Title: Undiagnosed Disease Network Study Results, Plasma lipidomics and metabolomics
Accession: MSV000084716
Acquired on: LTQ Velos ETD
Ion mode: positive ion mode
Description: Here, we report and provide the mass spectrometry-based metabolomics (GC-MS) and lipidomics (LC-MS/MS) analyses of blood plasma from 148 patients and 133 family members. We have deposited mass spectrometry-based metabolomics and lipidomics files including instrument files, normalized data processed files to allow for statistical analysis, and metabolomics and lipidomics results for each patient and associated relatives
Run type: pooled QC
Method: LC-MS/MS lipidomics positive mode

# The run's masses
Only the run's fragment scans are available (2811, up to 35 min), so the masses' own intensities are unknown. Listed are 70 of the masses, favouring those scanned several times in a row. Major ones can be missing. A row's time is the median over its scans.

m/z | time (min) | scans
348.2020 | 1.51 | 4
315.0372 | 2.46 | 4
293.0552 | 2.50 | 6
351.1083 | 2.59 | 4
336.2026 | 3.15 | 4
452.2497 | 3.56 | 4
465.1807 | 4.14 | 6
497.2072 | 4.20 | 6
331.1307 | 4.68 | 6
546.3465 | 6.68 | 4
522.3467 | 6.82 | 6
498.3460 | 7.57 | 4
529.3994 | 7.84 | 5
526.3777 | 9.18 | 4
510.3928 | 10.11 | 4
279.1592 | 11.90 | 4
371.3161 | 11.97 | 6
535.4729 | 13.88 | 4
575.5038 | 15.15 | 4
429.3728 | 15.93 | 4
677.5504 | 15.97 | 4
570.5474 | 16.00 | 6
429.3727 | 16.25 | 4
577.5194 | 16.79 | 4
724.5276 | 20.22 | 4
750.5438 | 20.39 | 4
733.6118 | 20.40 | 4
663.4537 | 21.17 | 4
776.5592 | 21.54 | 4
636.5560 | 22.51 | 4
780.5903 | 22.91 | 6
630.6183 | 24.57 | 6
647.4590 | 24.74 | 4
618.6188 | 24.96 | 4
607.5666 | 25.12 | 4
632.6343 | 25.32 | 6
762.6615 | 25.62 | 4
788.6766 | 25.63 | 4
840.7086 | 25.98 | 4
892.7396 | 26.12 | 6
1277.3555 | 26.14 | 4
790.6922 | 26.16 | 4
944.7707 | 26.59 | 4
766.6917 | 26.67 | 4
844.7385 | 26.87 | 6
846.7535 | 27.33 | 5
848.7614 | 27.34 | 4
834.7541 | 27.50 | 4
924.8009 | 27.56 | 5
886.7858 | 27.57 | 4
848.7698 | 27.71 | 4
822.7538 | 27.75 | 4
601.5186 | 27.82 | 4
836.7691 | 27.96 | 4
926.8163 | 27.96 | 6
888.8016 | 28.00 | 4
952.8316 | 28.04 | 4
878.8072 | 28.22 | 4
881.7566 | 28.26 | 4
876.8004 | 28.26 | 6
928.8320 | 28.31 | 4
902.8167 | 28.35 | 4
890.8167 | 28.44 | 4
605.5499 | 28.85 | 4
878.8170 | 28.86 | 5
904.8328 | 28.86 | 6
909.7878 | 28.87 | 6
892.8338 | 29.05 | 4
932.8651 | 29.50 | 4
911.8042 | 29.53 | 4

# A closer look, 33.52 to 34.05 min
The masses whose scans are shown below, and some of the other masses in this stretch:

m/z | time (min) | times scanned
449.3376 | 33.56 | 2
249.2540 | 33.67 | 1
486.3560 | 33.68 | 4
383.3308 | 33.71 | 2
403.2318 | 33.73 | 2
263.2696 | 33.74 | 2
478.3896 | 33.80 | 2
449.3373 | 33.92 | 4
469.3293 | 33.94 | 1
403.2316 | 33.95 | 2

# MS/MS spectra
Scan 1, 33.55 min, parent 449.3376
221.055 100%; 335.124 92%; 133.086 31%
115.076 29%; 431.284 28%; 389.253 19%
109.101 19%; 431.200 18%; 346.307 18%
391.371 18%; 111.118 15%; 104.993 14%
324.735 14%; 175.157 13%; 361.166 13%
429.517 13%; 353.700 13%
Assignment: Best ion formula, uncertain: C26H45N2O4+. This scan alone may not settle the call.

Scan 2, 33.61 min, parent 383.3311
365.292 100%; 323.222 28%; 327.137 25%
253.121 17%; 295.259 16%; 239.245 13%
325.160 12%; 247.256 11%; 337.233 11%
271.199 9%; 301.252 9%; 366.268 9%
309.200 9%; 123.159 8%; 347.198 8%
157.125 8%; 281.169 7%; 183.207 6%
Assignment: Best ion formula, uncertain: C27H43O+. This scan alone may not settle the call. Much of the strong signal is not assigned to this ion.

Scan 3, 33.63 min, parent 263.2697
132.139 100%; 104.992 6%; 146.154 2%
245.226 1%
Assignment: Best ion formula, uncertain: C14H35N2O2+.
Peak formulas, by exact mass: 132.139: C7H18NO+ (loss of C7H17NO)

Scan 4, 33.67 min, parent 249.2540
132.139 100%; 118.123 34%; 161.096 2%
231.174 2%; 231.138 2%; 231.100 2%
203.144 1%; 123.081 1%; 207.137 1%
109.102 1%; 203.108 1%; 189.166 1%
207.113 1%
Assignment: Small ions: 132.139 C7H18NO+, 118.123 C6H16NO+.

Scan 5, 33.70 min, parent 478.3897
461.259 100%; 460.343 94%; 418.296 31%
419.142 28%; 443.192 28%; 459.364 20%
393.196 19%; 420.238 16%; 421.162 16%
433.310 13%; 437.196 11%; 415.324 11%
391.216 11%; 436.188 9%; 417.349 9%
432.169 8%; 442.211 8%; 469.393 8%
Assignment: Best ion formula, uncertain: C29H52NO4+. This scan alone may not settle the call. Much of the strong signal is not assigned to this ion.

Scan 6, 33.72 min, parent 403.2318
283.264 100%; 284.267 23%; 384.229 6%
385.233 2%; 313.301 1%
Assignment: Best ion formula, uncertain: C20H35O8+. This scan alone may not settle the call.

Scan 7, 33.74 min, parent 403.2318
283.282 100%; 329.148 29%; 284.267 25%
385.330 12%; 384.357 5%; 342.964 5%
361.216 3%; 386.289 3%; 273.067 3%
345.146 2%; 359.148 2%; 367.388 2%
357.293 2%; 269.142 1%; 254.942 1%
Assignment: Best ion formula, uncertain: C20H35O8+. This scan alone may not settle the call. Much of the strong signal is not assigned to this ion.

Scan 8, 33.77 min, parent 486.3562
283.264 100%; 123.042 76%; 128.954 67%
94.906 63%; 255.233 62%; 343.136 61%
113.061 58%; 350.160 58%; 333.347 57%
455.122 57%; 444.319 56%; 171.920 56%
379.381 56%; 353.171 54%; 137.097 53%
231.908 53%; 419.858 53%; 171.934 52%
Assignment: Best ion formula, uncertain: C30H48NO4+. This scan alone may not settle the call.

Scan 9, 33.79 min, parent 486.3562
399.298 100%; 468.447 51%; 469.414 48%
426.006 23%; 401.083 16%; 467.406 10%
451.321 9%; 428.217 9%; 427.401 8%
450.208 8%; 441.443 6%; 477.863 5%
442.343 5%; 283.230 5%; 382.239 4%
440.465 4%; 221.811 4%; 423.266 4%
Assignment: Best ion formula, uncertain: C30H48NO4+. This scan alone may not settle the call. Much of the strong signal is not assigned to this ion.

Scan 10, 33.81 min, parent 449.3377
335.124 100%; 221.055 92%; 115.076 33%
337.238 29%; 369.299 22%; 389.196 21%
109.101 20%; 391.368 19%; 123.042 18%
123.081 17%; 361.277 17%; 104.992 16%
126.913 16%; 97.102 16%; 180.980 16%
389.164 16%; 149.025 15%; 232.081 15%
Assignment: Best ion formula, uncertain: C26H45N2O4+. This scan alone may not settle the call.

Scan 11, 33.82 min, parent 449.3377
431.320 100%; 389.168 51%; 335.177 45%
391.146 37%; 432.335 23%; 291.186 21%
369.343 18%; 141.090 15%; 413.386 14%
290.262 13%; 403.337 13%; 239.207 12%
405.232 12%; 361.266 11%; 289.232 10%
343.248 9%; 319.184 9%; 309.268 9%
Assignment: Best ion formula, uncertain: C26H45N2O4+.

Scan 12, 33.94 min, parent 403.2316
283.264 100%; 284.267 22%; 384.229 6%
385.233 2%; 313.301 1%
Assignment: Best ion formula, uncertain: C20H35O8+. This scan alone may not settle the call.

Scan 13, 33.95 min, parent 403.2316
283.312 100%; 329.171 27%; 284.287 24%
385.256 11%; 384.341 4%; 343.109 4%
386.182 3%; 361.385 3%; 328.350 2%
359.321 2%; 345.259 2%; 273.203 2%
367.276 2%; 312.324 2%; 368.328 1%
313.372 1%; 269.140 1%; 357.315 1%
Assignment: Best ion formula, uncertain: C20H35O8+. This scan alone may not settle the call. Much of the strong signal is not assigned to this ion.

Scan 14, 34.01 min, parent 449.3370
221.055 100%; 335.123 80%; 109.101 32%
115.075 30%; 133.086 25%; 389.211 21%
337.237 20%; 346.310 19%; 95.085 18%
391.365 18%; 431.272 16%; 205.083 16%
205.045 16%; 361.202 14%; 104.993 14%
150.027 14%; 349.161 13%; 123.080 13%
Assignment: Best ion formula, uncertain: C26H45N2O4+.

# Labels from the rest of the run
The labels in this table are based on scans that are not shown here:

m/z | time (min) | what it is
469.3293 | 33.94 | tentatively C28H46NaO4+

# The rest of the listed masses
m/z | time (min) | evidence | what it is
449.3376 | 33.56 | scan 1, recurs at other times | tentatively C26H45N2O4+ (perhaps background, or a peak's tail)
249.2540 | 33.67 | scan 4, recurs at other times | not assigned (perhaps background, or a peak's tail)
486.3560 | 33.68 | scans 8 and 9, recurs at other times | tentatively C30H48NO4+ (perhaps background, or a peak's tail)
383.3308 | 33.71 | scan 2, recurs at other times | tentatively C27H43O+ (the spectrum may be mixed) (perhaps background, or a peak's tail)
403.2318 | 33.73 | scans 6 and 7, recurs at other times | tentatively C20H35O8+ (perhaps background, or a peak's tail)
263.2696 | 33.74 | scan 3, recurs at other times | tentatively C14H35N2O2+ (perhaps background, or a peak's tail)
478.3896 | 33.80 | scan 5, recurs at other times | tentatively C29H52NO4+ (the spectrum may be mixed) (perhaps background, or a peak's tail)
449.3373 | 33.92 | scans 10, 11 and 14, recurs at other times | tentatively C26H45N2O4+ (perhaps background, or a peak's tail)
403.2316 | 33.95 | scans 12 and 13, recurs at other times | tentatively C20H35O8+ (perhaps background, or a peak's tail)